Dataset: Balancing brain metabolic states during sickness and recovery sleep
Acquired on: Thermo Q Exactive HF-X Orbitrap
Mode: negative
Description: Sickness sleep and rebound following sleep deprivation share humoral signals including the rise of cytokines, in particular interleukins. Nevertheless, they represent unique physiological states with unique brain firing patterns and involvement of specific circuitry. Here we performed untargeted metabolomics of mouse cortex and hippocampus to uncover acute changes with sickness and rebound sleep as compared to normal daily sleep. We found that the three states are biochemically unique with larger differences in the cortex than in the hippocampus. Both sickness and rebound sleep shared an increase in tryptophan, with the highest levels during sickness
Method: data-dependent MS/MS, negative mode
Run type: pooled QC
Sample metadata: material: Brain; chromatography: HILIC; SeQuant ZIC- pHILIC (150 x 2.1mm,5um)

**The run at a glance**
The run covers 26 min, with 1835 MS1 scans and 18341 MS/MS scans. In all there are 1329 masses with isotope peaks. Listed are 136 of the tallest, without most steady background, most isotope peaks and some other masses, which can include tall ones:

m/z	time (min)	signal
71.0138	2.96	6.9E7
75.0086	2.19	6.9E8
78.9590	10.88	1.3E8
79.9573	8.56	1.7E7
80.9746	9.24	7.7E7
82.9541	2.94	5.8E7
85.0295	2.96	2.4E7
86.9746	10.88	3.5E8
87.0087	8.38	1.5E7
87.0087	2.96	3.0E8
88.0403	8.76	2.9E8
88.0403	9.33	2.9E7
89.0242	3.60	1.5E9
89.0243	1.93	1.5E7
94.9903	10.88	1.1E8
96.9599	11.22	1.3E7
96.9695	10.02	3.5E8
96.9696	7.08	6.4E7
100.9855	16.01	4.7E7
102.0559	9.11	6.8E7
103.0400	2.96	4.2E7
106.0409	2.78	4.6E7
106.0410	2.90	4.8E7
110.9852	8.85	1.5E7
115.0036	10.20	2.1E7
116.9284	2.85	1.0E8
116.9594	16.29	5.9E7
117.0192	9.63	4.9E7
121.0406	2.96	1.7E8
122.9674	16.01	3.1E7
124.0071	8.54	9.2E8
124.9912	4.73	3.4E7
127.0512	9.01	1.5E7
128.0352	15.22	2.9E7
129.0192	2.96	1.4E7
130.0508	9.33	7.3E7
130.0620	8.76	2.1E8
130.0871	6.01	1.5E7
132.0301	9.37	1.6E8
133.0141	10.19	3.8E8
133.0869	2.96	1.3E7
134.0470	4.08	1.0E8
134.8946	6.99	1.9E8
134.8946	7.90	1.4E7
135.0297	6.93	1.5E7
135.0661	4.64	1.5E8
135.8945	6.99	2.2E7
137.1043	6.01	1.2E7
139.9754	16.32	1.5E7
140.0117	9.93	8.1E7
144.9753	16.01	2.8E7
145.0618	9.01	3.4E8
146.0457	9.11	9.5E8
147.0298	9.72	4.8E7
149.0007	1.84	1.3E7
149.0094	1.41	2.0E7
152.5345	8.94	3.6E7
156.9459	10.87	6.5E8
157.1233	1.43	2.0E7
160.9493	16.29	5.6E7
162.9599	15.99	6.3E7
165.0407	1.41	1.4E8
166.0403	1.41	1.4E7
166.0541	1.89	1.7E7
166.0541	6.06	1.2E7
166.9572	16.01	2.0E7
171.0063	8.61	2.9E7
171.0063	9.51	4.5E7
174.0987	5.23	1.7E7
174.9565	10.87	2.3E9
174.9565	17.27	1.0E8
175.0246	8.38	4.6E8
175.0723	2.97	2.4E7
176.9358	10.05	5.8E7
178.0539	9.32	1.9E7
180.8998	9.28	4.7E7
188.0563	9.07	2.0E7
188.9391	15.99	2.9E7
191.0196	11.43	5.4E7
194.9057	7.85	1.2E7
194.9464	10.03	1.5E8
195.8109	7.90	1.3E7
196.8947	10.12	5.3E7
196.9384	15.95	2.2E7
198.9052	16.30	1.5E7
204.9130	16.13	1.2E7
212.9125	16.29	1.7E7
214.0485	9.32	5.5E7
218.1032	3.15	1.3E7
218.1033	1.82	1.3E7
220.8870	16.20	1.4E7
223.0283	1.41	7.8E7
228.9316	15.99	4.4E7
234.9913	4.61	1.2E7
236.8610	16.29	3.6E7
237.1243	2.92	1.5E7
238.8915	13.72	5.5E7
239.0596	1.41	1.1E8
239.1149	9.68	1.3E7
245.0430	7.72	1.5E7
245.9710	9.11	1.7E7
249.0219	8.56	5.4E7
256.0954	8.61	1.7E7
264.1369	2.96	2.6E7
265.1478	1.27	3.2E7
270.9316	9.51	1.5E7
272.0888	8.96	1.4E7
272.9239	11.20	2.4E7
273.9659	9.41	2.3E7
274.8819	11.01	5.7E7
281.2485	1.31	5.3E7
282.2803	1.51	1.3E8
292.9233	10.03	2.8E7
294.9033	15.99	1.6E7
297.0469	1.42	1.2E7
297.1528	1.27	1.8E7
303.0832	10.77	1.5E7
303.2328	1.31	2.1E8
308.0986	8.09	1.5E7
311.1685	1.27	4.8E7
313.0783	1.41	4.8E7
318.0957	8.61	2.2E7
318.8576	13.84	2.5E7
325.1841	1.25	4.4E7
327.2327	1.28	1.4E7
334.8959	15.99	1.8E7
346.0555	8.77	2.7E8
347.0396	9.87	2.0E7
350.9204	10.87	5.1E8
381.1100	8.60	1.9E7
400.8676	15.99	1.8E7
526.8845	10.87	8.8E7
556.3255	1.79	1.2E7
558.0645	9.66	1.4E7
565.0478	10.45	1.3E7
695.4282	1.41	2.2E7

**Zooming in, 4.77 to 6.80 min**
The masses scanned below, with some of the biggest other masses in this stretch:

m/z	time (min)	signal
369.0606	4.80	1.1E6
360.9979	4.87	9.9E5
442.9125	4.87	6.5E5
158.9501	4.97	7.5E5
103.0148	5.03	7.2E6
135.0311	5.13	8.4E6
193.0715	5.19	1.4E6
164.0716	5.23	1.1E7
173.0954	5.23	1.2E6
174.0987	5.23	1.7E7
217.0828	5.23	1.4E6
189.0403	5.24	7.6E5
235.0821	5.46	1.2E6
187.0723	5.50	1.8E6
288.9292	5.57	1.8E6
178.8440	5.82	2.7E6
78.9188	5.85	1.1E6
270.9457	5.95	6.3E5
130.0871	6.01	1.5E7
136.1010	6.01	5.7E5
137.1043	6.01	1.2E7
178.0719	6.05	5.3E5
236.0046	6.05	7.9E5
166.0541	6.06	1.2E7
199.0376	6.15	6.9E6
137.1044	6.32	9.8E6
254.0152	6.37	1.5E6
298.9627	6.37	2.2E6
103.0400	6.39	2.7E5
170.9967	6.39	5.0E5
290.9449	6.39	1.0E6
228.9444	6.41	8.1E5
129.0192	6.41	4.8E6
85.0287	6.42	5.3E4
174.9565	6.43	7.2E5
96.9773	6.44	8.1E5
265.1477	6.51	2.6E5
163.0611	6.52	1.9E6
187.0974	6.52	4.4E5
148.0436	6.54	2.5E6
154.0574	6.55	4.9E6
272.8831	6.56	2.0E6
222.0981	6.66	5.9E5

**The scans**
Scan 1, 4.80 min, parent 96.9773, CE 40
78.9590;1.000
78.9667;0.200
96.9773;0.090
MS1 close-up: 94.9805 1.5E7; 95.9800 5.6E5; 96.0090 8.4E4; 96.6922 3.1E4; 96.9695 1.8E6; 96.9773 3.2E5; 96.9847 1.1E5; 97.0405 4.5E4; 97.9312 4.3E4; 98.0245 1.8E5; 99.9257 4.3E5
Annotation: Reads as inorganic or metal-containing ion. This scan alone may not settle the call. The spectrum may be mixed.

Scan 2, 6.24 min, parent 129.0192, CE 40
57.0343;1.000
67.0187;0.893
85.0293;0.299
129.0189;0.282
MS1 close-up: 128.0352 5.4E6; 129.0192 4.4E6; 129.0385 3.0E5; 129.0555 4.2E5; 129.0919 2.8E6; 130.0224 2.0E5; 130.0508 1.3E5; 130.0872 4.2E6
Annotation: Composition C5H5O4-; not identified further.
Assigned peaks:
- 57.0343: C3H5O-
- 67.0187: C4H3O-
- 85.0293: C4H5O2-
- 129.0189: C5H5O4- precursor

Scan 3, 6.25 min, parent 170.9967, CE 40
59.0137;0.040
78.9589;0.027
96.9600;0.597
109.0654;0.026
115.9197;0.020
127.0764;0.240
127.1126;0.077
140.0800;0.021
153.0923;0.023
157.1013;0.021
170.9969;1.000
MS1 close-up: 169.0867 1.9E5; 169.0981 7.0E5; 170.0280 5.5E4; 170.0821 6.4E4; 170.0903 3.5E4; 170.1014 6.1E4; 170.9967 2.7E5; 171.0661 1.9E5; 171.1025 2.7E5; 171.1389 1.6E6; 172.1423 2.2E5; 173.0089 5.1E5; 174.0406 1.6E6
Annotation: Composition C3H7O6S-; not identified further.
Assigned peaks:
- 59.0137: C2H3O2-
- 96.9600: HO4S-
- 170.9969: C3H7O6S- precursor

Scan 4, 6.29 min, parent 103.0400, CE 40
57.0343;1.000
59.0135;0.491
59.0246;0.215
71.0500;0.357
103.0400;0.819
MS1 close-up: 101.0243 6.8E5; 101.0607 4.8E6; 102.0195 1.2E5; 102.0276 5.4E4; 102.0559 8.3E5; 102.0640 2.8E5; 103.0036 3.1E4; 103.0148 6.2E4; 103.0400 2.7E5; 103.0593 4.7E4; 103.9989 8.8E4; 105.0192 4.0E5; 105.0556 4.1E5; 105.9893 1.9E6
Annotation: Composition C4H7O3-; not identified further.
Assigned peaks:
- 57.0343: C3H5O-
- 59.0135: C2H3O2-
- 103.0400: C4H7O3- precursor

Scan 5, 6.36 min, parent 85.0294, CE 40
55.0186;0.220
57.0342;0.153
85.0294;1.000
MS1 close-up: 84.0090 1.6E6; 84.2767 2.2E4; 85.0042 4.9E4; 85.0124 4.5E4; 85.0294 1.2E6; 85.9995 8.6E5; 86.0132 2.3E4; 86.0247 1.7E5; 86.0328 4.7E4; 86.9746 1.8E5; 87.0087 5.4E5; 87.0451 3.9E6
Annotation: Ion C4H5O2-, likely [M-H]- of C4H6O2; structure open.
Assigned peaks:
- 55.0186: C3H3O-
- 57.0342: C3H5O-
- 85.0294: C4H5O2- precursor
Structure candidates for C4H6O2 [M-H]-, most likely first:
- 0.33 Methacrylic acid, C=C(C)C(=O)O
- 0.14 Crotonic acid, CC=CC(=O)O
- 0.53 none of these

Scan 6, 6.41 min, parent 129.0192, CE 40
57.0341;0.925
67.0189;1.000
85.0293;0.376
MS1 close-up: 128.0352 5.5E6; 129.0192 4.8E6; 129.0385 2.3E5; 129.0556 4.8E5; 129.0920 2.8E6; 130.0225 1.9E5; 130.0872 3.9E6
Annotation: Composition C5H5O4-; not identified further.
Assigned peaks:
- 57.0341: C3H5O-
- 67.0189: C4H3O-
- 85.0293: C4H5O2-

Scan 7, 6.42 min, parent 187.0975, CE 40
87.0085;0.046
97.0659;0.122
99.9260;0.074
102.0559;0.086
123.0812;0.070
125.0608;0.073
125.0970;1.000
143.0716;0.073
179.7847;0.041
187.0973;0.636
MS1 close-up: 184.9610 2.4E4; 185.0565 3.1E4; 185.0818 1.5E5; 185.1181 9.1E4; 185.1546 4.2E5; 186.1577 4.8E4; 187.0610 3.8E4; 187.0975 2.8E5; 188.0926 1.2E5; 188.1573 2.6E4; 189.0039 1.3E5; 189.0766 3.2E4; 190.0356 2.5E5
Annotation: Composition C9H15O4-; not identified further.
Assigned peaks:
- 87.0085: C3H3O3-
- 97.0659: C6H9O-
- 123.0812: C8H11O-
- 125.0608: C7H9O2-
- 125.0970: C8H13O-
- 143.0716: C7H11O3-
- 187.0973: C9H15O4- precursor

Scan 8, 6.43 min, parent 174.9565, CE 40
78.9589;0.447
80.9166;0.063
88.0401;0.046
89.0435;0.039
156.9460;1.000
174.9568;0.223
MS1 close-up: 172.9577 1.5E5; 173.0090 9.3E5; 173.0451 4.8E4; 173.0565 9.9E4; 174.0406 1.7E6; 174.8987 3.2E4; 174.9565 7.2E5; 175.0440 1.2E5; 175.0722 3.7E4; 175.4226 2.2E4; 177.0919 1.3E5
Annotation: Ion CH5O6P2-, likely [M-H]- of CH6O6P2; structure open.
Assigned peaks:
- 78.9589: O3P-
- 156.9460: CH3O5P2-
- 174.9568: CH5O6P2- precursor
Structure candidates for CH6O6P2 [M-H]-, most likely first:
- 0.50 Medronic acid, O=P(O)(O)CP(=O)(O)O
- 0.05 [hydroxy(hydroxymethyl)phosphoryl]phosphonic acid, O=P(O)(O)P(=O)(O)CO
- 0.45 none of these

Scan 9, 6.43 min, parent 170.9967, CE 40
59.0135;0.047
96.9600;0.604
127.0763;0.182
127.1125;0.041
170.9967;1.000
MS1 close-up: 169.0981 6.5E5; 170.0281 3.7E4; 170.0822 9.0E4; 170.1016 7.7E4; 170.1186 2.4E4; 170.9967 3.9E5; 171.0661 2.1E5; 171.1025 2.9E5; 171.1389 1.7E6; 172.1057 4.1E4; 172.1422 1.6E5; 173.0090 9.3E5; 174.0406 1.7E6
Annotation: Composition C3H7O6S-; not identified further. Likely class: Organic sulfuric acids and derivatives.
Assigned peaks:
- 59.0135: C2H3O2-
- 96.9600: HO4S-
- 170.9967: C3H7O6S- precursor

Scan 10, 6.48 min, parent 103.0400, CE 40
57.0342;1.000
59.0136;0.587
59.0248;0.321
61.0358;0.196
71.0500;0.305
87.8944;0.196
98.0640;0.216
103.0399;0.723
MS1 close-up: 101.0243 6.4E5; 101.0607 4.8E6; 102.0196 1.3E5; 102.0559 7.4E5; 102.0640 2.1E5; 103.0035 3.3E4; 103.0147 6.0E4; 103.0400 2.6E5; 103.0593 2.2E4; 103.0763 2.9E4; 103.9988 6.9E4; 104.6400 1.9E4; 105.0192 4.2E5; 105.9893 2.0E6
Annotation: Composition C4H7O3-; not identified further.
Assigned peaks:
- 57.0342: C3H5O-
- 59.0136: C2H3O2-
- 103.0399: C4H7O3- precursor

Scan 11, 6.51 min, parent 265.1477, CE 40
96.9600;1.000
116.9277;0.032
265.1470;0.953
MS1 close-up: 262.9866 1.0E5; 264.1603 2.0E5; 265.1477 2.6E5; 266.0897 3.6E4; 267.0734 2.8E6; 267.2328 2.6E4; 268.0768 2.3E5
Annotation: Ion C12H25O4S-, likely [M-H]- of C12H26O4S; structure open.
Assigned peaks:
- 96.9600: HO4S-
- 265.1470: C12H25O4S- precursor

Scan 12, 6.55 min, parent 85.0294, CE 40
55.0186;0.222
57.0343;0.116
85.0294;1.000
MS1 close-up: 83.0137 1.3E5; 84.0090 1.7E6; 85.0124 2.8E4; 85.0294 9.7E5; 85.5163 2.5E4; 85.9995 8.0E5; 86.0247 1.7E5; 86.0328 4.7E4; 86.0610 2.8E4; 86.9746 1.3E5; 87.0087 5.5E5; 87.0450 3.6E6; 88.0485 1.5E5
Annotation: Ion C4H5O2-, likely [M-H]- of C4H6O2; structure open.
Assigned peaks:
- 55.0186: C3H3O-
- 57.0343: C3H5O-
- 85.0294: C4H5O2- precursor
Structure candidates for C4H6O2 [M-H]-, most likely first:
- 0.33 Methacrylic acid, C=C(C)C(=O)O
- 0.14 Crotonic acid, CC=CC(=O)O
- 0.53 none of these

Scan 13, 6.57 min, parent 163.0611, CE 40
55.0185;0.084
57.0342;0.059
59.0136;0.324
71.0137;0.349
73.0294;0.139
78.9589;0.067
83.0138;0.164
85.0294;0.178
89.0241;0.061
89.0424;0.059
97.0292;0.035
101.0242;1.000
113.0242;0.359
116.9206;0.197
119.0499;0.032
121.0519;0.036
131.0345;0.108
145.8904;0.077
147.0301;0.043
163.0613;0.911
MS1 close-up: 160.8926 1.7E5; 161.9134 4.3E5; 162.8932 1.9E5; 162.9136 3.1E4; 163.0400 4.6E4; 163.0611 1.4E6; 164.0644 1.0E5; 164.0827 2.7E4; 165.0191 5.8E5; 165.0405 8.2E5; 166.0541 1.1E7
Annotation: Composition C6H11O5-; not identified further.
Assigned peaks:
- 55.0185: C3H3O-
- 57.0342: C3H5O-
- 59.0136: C2H3O2-
- 71.0137: C3H3O2-
- 73.0294: C3H5O2-
- 83.0138: C4H3O2-
- 85.0294: C4H5O2-
- 89.0241: C3H5O3-
- 101.0242: C4H5O3-
- 113.0242: C5H5O3-
- 131.0345: C5H7O4-
- 147.0301: C5H7O5-
- 163.0613: C6H11O5- precursor

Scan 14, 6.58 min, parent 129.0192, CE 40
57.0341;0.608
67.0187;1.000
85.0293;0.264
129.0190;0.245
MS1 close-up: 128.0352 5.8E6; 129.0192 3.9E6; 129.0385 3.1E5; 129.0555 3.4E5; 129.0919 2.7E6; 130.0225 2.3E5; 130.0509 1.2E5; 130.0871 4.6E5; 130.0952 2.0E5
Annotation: Composition C5H5O4-; not identified further.
Assigned peaks:
- 57.0341: C3H5O-
- 67.0187: C4H3O-
- 85.0293: C4H5O2-
- 129.0190: C5H5O4- precursor

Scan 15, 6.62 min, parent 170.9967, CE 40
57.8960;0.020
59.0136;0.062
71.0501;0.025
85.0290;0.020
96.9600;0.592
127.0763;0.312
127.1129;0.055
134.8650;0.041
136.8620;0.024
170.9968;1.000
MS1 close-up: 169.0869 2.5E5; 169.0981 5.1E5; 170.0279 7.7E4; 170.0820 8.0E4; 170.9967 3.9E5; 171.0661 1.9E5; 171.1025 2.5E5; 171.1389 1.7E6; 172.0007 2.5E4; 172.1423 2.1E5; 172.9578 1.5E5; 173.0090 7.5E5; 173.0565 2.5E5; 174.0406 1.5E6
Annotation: Composition C3H7O6S-; not identified further.
Assigned peaks:
- 59.0136: C2H3O2-
- 96.9600: HO4S-
- 170.9968: C3H7O6S- precursor

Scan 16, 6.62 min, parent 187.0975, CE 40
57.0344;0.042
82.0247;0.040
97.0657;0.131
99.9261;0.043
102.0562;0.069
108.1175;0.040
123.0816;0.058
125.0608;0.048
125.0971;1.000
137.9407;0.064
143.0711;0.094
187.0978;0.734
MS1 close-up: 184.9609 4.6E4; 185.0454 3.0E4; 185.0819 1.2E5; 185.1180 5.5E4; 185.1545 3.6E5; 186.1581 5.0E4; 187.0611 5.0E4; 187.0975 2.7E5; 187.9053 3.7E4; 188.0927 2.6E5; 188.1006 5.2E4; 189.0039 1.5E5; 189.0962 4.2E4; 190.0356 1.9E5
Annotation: Composition C9H15O4-; not identified further.
Assigned peaks:
- 57.0344: C3H5O-
- 97.0657: C6H9O-
- 123.0816: C8H11O-
- 125.0608: C7H9O2-
- 125.0971: C8H13O-
- 143.0711: C7H11O3-
- 187.0978: C9H15O4- precursor

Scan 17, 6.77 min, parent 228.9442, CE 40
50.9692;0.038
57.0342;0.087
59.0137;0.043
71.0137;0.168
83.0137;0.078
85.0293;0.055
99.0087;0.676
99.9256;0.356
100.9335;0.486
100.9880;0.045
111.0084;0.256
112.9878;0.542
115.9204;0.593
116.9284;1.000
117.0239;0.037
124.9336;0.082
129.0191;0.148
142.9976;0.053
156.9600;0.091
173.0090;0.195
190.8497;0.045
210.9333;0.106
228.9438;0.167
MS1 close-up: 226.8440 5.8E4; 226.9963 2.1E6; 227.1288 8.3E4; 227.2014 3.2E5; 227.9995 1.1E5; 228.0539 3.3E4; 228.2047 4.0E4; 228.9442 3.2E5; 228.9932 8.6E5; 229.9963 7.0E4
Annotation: Reads as inorganic or metal-containing ion. The spectrum may be mixed.

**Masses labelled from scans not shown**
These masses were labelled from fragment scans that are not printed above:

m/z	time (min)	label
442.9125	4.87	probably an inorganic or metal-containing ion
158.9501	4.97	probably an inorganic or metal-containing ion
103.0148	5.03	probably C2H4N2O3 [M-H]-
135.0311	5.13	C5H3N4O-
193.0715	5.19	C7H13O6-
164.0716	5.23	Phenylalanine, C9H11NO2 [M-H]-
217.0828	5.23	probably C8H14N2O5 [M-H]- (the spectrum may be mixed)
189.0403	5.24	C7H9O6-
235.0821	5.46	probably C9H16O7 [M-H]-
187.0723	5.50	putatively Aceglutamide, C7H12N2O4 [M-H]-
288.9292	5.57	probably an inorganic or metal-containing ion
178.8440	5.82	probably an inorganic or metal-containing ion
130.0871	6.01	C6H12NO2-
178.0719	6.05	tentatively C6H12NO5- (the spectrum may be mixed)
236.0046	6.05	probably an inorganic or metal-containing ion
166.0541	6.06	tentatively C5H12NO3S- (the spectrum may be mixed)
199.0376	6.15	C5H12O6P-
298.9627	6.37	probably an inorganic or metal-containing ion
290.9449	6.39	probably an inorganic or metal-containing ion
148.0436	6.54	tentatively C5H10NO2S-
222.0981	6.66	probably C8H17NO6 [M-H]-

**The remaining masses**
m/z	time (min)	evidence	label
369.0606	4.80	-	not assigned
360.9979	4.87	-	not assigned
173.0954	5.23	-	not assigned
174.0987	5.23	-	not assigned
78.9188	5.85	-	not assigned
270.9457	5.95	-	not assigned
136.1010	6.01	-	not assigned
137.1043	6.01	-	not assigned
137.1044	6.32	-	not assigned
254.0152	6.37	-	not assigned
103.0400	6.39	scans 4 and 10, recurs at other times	C4H7O3- (perhaps background, or a peak's tail)
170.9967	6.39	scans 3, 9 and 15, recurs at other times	C3H7O6S- (perhaps background, or a peak's tail)
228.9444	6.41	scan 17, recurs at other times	probably an inorganic or metal-containing ion (perhaps background, or a peak's tail)
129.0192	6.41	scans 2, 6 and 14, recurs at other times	C5H5O4- (perhaps background, or a peak's tail)
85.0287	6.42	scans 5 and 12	probably C4H6O2 [M-H]-
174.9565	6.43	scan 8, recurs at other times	probably CH6O6P2 [M-H]- (perhaps background, or a peak's tail)
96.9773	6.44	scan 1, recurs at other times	probably an inorganic or metal-containing ion (perhaps background, or a peak's tail)
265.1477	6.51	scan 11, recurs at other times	probably C12H26O4S [M-H]- (perhaps background, or a peak's tail)
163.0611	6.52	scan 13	C6H11O5-
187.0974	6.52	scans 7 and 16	C9H15O4-
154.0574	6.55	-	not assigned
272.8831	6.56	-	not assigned